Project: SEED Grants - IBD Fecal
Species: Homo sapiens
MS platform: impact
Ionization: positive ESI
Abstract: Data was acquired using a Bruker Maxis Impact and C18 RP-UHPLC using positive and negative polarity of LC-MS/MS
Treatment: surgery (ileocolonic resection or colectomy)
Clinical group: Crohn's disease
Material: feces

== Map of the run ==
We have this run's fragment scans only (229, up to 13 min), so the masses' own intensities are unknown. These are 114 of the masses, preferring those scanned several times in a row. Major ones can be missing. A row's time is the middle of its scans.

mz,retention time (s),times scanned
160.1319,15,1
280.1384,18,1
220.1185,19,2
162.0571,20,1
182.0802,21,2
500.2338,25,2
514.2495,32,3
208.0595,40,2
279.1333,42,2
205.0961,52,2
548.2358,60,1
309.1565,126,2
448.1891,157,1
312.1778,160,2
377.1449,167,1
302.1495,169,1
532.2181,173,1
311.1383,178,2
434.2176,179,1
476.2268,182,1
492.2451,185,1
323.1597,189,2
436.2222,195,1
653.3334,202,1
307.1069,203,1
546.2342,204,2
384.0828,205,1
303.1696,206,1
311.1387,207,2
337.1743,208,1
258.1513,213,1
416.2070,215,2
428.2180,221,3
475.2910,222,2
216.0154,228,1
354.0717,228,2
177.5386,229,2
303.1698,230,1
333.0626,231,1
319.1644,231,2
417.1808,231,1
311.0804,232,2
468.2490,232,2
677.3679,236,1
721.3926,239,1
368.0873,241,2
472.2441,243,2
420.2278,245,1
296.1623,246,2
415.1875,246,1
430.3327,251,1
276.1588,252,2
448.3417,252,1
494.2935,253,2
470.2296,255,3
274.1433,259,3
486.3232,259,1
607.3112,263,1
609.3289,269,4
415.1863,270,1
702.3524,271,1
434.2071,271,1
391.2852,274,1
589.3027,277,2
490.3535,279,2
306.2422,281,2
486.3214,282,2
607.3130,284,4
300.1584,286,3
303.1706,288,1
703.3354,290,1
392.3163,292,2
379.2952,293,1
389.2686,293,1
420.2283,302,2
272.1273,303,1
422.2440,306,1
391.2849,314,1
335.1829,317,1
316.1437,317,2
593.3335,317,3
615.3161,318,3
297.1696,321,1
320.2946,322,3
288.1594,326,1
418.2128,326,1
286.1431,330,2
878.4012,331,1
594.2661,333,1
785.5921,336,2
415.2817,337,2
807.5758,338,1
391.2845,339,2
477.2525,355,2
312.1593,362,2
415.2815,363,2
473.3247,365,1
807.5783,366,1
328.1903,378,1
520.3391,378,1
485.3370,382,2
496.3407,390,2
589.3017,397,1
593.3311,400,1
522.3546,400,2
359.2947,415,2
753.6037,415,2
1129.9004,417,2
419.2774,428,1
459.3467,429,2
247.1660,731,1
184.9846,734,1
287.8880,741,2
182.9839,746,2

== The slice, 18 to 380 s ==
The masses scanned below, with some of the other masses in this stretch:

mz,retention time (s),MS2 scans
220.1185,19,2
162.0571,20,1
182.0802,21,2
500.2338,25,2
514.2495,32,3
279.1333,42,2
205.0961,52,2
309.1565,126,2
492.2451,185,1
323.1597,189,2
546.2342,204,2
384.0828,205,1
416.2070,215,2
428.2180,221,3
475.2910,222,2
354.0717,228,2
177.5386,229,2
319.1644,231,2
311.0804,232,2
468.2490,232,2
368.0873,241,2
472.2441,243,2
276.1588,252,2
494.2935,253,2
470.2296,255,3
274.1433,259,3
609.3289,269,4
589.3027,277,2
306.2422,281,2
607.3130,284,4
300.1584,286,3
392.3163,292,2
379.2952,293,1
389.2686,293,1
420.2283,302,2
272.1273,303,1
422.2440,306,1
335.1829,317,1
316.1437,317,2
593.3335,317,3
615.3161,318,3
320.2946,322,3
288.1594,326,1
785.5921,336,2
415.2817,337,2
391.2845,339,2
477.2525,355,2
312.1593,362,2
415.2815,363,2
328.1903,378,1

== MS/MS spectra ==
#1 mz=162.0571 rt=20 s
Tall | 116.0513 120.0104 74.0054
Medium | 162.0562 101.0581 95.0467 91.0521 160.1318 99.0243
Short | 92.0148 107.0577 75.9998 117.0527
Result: Ion C6H12NO2S+, likely [M+H]+ of C6H11NO2S; structure open. Class: Carboxylic acids and derivatives.
Possible structures for C6H11NO2S [M+H]+ (probability): S-allyl-L-cysteine, C=CCSCC(N)C(=O)O: 0.37 | none of these: 0.63
Peaks: 74.0054: C2H4NS+ (C4H8O2 lost) | 92.0148: C2H6NOS+ (C4H6O lost) | 101.0581: C5H9O2+ (CH3NS lost) | 116.0513: C5H10NS+ (CH2O2 lost) | 120.0104: C3H6NO2S+ (C3H6 lost) | 162.0562: C6H12NO2S+ precursor

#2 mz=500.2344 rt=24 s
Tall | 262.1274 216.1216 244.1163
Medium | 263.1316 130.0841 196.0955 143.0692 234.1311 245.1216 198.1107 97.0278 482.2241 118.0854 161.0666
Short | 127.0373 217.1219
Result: Ion C20H38NO13+, likely [M+H]+ of C20H37NO13; structure open.
Peaks: 97.0278: C5H5O2+ | 118.0854: C5H12NO2+ | 127.0373: C6H7O3+ | 143.0692: C7H11O3+ | 196.0955: C10H14NO3+ | 198.1107: C10H16NO3+ | 216.1216: C10H18NO4+ | 234.1311: C10H20NO5+ | 244.1163: C11H18NO5+ | 262.1274: C11H20NO6+

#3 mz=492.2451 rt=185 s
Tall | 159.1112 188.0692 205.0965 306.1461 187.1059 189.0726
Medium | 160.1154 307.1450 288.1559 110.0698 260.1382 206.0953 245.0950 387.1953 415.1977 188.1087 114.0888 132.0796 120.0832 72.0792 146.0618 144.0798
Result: Ion C23H34N5O7+, likely [M+H]+ of C23H33N5O7; structure open.
Possible structures for C23H33N5O7 [M+H]+ (probability): CC(C)C(NC(=O)C(N)CO)C(=O)NC(C(=O)NC(Cc1c[nH]c2ccccc12)C(=O)O)C(C)O (in silico): 0.21 | none of these: 0.79
Peaks: 72.0792: C4H10N+ | 110.0698: C5H8N3+ | 132.0796: C9H10N+ | 144.0798: C10H10N+ | 159.1112: C7H15N2O2+ | 187.1059: C8H15N2O3+ | 188.0692: C11H10NO2+ | 205.0965: C11H13N2O2+ | 206.0953: C15H12N+ | 245.0950: C18H13O+ | 260.1382: C14H18N3O2+ | 306.1461: C20H20NO2+

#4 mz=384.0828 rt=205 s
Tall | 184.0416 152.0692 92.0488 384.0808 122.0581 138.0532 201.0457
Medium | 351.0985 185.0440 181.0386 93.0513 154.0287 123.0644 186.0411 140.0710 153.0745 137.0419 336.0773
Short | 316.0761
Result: Ion C16H16F2N3O4S+, likely [M+H]+ of C16H15F2N3O4S; structure open. Class: Benzimidazoles.
Possible structures for C16H15F2N3O4S [M+H]+ (probability): COc1ccnc(CSn2cnc3c2CCC2=C3OC(F)(F)O2)c1OC: 0.16 | COc1ccnc(CSc2nc3cc(OC(F)F)c(O)cc3[nH]2)c1OC (in silico): 0.09 | Pantoprazole, COc1ccnc(CS(=O)c2nc3cc(OC(F)F)ccc3[nH]2)c1OC: 0.04 | none of these: 0.71
Peaks: 92.0488: C6H6N+ | 122.0581: C7H8NO+ | 123.0644: C4H11O4+ | 138.0532: C7H8NO2+ | 140.0710: C4H11FNO3+ | 152.0692: C8H10NO2+ | 336.0773: C15H12F2N3O4+ (CH4S lost) | 351.0985: C16H15F2N3O4+• | 384.0808: C16H16F2N3O4S+ precursor

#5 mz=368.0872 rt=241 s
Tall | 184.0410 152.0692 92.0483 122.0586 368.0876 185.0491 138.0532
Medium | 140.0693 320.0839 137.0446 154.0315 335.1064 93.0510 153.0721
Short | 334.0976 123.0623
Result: [M+H]+ of Pantoprazole sulfide (C16H15F2N3O3S); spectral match. COc1ccnc(CSc2nc3cc(OC(F)F)ccc3[nH]2)c1OC.
Peaks: 92.0483: C6H6N+ | 122.0586: C7H8NO+ | 138.0532: C7H8NO2+ (piece *c1nccc(OC)c1OC) | 152.0692: C8H10NO2+ (piece *Cc1nccc(OC)c1OC) | 184.0410: C8H10NO2S+ (piece *SCc1nccc(OC)c1OC) | 185.0491: C11H6FN2+ (C5H10FNO3S lost) | 334.0976: C16H14F2N3O3+ (H2S lost) | 368.0876: C16H16F2N3O3S+ precursor

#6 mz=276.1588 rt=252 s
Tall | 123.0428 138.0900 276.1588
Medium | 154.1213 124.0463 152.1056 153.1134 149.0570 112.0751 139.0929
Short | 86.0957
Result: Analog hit: Piperanine | O=C(C=CCCc1ccc2c(c1)OCO2)N1CCCCC1 | [M+H]+ | delta -12.0000 | -C. Ion C16H22NO3+, neutral C16H21NO3. Treat the relationship as a lead only.
Peaks: 86.0957: C5H12N+ (C11H10O3 lost) | 112.0751: C6H10NO+ (C10H12O2 lost) | 123.0428: C7H7O2+ (C9H15NO lost) | 138.0900: C8H12NO+ (C8H10O2 lost) | 152.1056: C9H14NO+ (C7H8O2 lost) | 154.1213: C9H16NO+ (C7H6O2 lost) | 276.1588: C16H22NO3+ precursor

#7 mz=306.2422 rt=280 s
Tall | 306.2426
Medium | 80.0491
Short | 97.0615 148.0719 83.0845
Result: Ion formula C19H32NO2+; adduct and structure open.
Peaks: 80.0491: C5H6N+ | 83.0845: C6H11+ | 306.2426: C19H32NO2+ precursor

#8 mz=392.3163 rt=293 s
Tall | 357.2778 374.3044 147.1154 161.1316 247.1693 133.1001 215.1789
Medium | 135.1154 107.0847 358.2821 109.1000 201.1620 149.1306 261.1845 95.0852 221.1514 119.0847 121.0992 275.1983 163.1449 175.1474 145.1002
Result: Tentatively CC(CCC(=O)O)C1CCC2C3C(O)CC4CC(N)CCC4(C)C3CCC12C or a related isomer (C24H41NO3, [M+H]+). Class: Steroids and steroid derivatives.
Possible structures for C24H41NO3 [M+H]+ (probability): CC(CCC(=O)O)C1CCC2C3C(O)CC4CC(N)CCC4(C)C3CCC12C: 0.11 | CC(CCC(=O)O)C1CCC2C3CCC4CC(N)CCC4(C)C3CC(O)C12C: 0.08 | none of these: 0.81
Peaks: 95.0852: C7H11+ | 107.0847: C8H11+ | 109.1000: C8H13+ | 119.0847: C9H11+ | 121.0992: C9H13+ | 133.1001: C10H13+ | 135.1154: C10H15+ | 145.1002: C11H13+ | 147.1154: C11H15+ | 149.1306: C11H17+ | 161.1316: C12H17+ | 175.1474: C13H19+ | 201.1620: C15H21+ (C9H21NO3 lost) | 215.1789: C16H23+ (C8H19NO3 lost) | 221.1514: C14H21O2+ (C10H21NO lost) | 261.1845: C17H25O2+ (C7H17NO lost) | 275.1983: C18H27O2+ (C6H15NO lost) | 357.2778: C24H37O2+ (H2O + NH3 lost) | 374.3044: C24H40NO2+ (H2O lost)

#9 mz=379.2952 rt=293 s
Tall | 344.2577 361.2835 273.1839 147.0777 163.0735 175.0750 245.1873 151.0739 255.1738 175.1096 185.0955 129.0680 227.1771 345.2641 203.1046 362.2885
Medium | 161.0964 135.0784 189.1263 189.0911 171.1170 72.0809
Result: Ion C22H39N2O3+, likely [M+H]+ of C22H38N2O3; structure open.
Peaks: 72.0809: C4H10N+ | 129.0680: C10H9+ | 135.0784: C9H11O+ | 151.0739: C9H11O2+ | 163.0735: C10H11O2+ | 175.0750: C11H11O2+ | 175.1096: C12H15O+ | 185.0955: C13H13O+ | 189.1263: C13H17O+ (C9H22N2O2 lost) | 203.1046: C13H15O2+ | 245.1873: C17H25O+ (C5H14N2O2 lost) | 344.2577: C22H34NO2+ (H2O + NH3 lost) | 361.2835: C22H37N2O2+ (H2O lost)

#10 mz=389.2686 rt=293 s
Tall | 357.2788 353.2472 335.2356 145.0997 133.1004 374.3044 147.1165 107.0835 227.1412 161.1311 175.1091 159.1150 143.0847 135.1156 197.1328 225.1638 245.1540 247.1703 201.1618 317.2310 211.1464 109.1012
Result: Ion formula C24H37O4+; adduct and structure open.
Possible structures (probability): 3,12-Diketocholanic acid, CC(CCC(=O)O)C1CCC2C3CCC4CC(=O)CCC4(C)C3CC(=O)C12C as [M+H]+: 0.20 | 3-alpha-7-beta-12-keto, CC(CCC(=O)O)C1CCC2C3C(O)CC4CC(O)CCC4(C)C3CC(=O)C12C as [M+H-H2O]+: 0.08 | CC(CCC(=O)O)C1CCC2C3C(O)C(=O)C4CC(O)CCC4(C)C3CCC12C as [M+H-H2O]+: 0.06 | 3beta-Hydroxy-19-oxochol-5-en-24-oic Acid, CC(CCC(=O)O)C1CCC2C3CC=C4CC(O)CCC4(C=O)C3CCC12C as [M+H]+: 0.04 | 3,7-Diketocholanic acid, CC(CCC(=O)O)C1CCC2C3C(=O)CC4CC(=O)CCC4(C)C3CCC12C as [M+H]+: 0.04 | none of these: 0.58
Peaks: 109.1012: C8H13+ | 133.1004: C10H13+ | 135.1156: C10H15+ | 143.0847: C11H11+ | 145.0997: C11H13+ | 147.1165: C11H15+ | 159.1150: C12H15+ | 161.1311: C12H17+ | 201.1618: C15H21+ (C9H16O4 lost) | 211.1464: C16H19+ (C8H18O4 lost) | 227.1412: C16H19O+ (C8H18O3 lost) | 335.2356: C24H31O+ (3 H2O lost) | 353.2472: C24H33O2+ (2 H2O lost)

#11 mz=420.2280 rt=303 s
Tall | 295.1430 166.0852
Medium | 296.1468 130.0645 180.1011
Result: Ion formula probably C25H30N3O3+.
Peaks: 130.0645: C9H8N+ | 166.0852: C9H12NO2+ | 180.1011: C10H14NO2+ | 295.1430: C18H19N2O2+ (C7H11NO lost)

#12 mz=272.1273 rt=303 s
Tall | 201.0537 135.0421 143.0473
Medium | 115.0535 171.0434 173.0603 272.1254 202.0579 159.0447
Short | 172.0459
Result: [M+H]+ of Piperyline (C16H17NO3); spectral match. O=C(C=CC=Cc1ccc2c(c1)OCO2)N1CCCC1. (Benzodioxoles).
Peaks: 115.0535: C9H7+ (C7H11NO3 lost) | 135.0421: C8H7O2+ (C8H11NO lost) | 143.0473: C10H7O+ (C6H11NO2 lost) | 171.0434: C11H7O2+ (C5H11NO lost) | 201.0537: C12H9O3+ (piece *C(=O)C=CC=Cc1ccc2c(c1)OCO2) | 272.1254: C16H18NO3+ precursor

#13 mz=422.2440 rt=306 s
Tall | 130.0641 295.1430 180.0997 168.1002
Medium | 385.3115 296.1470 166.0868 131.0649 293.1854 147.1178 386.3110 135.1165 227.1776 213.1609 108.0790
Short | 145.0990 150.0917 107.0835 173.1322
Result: Ion formula probably C25H32N3O3+.
Peaks: 108.0790: C7H10N+ | 130.0641: C9H8N+ | 135.1165: C10H15+ | 145.0990: C11H13+ | 168.1002: C9H14NO2+ | 173.1322: C13H17+ | 180.0997: C10H14NO2+ | 213.1609: C16H21+ | 227.1776: C17H23+ (C8H9N3O3 lost) | 293.1854: C16H25N2O3+ (C9H7N lost) | 295.1430: C18H19N2O2+ (C7H13NO lost)

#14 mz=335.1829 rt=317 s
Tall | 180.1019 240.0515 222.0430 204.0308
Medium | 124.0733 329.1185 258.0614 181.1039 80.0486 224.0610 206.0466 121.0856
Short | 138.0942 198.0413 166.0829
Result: By mass alone: 121.0856 C5H13O3+, 80.0486 C5H6N+. No formula scored well. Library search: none.

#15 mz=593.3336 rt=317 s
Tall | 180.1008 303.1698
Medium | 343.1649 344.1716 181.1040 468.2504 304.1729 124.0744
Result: Tentatively Urobilinogen, CCC1=C(C)C(Cc2[nH]c(Cc3[nH]c(CC4NC(=O)C(C)=C4CC)c(C)c3CCC(=O)O)c(CCC(=O)O)c2C)NC1=O (C33H44N4O6, [M+H]+).
Possible structures for C33H44N4O6 [M+H]+ (probability): Urobilinogen, CCC1=C(C)C(Cc2[nH]c(Cc3[nH]c(CC4NC(=O)C(C)=C4CC)c(C)c3CCC(=O)O)c(CCC(=O)O)c2C)NC1=O: 0.65 | CCC1=C(C)C(Cc2[nH]c(Cc3[nH]c(CC4NC(=O)C(CC)=C4C)c(C)c3CCC(=O)O)c(CCC(=O)O)c2C)NC1=O: 0.06 | none of these: 0.29
Peaks: 124.0744: C7H10NO+ | 180.1008: C10H14NO2+ | 303.1698: C17H23N2O3+ | 344.1716: C22H22N3O+ | 468.2504: C31H34NO3+

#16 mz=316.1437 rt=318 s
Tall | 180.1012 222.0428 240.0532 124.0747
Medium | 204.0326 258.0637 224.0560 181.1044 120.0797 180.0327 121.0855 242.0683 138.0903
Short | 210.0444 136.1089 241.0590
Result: Probably not a sample metabolite as such: calcium adduct ion, CaC13H26NO5+.

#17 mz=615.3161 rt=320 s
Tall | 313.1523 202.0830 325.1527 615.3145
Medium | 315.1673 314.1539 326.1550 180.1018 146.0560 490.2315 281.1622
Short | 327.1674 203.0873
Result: Appears at about the same time as scan 15, and the two masses fit one molecule, C33H44N4O6, as [M+H]+ there and [M+Na]+ here. Likely Urobilinogen, CCC1=C(C)C(Cc2[nH]c(Cc3[nH]c(CC4NC(=O)C(C)=C4CC)c(C)c3CCC(=O)O)c(CCC(=O)O)c2C)NC1=O (C33H44N4O6, [M+Na]+). Class: Tetrapyrroles and derivatives.
Possible structures for C33H44N4O6 [M+Na]+ (probability): Urobilinogen, CCC1=C(C)C(Cc2[nH]c(Cc3[nH]c(CC4NC(=O)C(C)=C4CC)c(C)c3CCC(=O)O)c(CCC(=O)O)c2C)NC1=O: 0.71 | CCC1=C(C)C(Cc2[nH]c(Cc3[nH]c(CC4NC(=O)C(CC)=C4C)c(C)c3CCC(=O)O)c(CCC(=O)O)c2C)NC1=O: 0.08 | none of these: 0.21
Peaks: 180.1018: C10H14NO2+ | 202.0830: C10H13NNaO2+ | 615.3145: C33H44N4NaO6+ precursor

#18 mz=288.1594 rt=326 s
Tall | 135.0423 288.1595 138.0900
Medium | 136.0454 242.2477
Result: C17H21NO3, seen as [M+H]+. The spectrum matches Piperanine, O=C(C=CCCc1ccc2c(c1)OCO2)N1CCCCC1 (MSI level 2).
Peaks: 135.0423: C8H7O2+ methylenedioxybenzyl or methoxybenzoyl | 138.0900: C8H12NO+ (piece *C=CC(=O)N1CCCCC1) | 288.1595: C17H22NO3+ precursor

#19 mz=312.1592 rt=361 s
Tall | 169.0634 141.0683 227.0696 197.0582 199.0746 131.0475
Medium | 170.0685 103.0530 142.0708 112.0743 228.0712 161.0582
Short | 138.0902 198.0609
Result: Ion formula C19H22NO3+; adduct and structure open. Class: Benzodioxoles.
Peaks: 103.0530: C8H7+ | 112.0743: C6H10NO+ | 131.0475: C9H7O+ (C10H15NO2 lost) | 138.0902: C8H12NO+ (C11H10O2 lost) | 141.0683: C11H9+ (C8H13NO3 lost) | 161.0582: C10H9O2+ (C9H13NO lost) | 169.0634: C12H9O+ (C7H13NO2 lost) | 197.0582: C13H9O2+ (C6H13NO lost) | 199.0746: C13H11O2+ (C6H11NO lost) | 227.0696: C14H11O3+ (C5H11N lost)

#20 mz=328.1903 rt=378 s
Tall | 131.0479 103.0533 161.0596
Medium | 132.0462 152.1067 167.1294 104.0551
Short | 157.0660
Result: Ion formula C20H26NO3+; adduct and structure open. Class: Benzodioxoles.
Peaks: 103.0533: C8H7+ | 131.0479: C9H7O+ (C11H19NO2 lost) | 152.1067: C9H14NO+ (C11H12O2 lost) | 161.0596: C10H9O2+ (C10H17NO lost)

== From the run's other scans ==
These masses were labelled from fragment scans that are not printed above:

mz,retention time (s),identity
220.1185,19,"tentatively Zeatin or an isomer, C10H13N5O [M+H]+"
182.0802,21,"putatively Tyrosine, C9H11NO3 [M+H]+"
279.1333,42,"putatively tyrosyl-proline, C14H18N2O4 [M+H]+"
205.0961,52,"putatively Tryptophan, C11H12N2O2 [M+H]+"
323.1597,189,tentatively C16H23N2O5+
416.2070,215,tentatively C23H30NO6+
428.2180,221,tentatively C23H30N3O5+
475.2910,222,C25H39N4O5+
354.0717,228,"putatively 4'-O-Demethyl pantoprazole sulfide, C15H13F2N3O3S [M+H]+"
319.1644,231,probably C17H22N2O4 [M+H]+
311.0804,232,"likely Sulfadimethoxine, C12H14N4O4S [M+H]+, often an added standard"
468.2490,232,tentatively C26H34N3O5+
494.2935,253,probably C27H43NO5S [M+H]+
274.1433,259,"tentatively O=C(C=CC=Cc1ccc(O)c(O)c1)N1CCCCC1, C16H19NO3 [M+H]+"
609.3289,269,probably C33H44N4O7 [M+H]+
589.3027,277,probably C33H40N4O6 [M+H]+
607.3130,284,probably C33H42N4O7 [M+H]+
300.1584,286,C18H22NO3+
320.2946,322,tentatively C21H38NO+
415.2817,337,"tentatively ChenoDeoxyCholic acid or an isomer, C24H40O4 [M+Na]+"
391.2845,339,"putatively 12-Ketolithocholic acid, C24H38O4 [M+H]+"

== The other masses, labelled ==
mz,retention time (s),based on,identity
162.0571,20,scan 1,probably C6H11NO2S [M+H]+
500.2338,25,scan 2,probably C20H37NO13 [M+H]+
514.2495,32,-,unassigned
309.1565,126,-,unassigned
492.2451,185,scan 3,probably C23H33N5O7 [M+H]+
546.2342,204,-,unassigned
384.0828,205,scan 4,probably C16H15F2N3O4S [M+H]+
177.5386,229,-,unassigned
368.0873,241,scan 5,"putatively Pantoprazole sulfide, C16H15F2N3O3S [M+H]+"
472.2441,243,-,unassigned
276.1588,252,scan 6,probably C16H21NO3 [M+H]+
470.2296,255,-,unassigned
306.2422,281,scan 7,C19H32NO2+
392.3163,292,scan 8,"tentatively CC(CCC(=O)O)C1CCC2C3C(O)CC4CC(N)CCC4(C)C3CCC12C or an isomer, C24H41NO3 [M+H]+"
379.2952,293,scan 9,probably C22H38N2O3 [M+H]+
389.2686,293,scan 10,C24H37O4+
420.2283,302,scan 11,tentatively C25H30N3O3+
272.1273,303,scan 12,"putatively Piperyline, C16H17NO3 [M+H]+"
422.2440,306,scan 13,tentatively C25H32N3O3+
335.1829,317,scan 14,unassigned
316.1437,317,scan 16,probably a calcium adduct ion
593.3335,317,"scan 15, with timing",probably [M+H]+ of the molecule that gives 615.3161 (likely Urobilinogen)
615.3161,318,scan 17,"likely Urobilinogen, C33H44N4O6 [M+Na]+"
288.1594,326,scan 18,"putatively Piperanine, C17H21NO3 [M+H]+"
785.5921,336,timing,probably [2M+H]+ of the molecule that gives 415.2817 (tentatively ChenoDeoxyCholic acid or an isomer)
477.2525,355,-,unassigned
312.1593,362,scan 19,C19H22NO3+
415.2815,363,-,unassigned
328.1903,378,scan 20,C20H26NO3+

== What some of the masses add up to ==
- At 318 s, 2 masses probably come from one molecule, likely Urobilinogen (C33H44N4O6): 615.3161 [M+Na]+ and 593.3335 [M+H]+.
- At 337 s, 2 masses probably come from one molecule, tentatively ChenoDeoxyCholic acid or an isomer (C24H40O4): 415.2817 [M+Na]+ and 785.5921 [2M+H]+.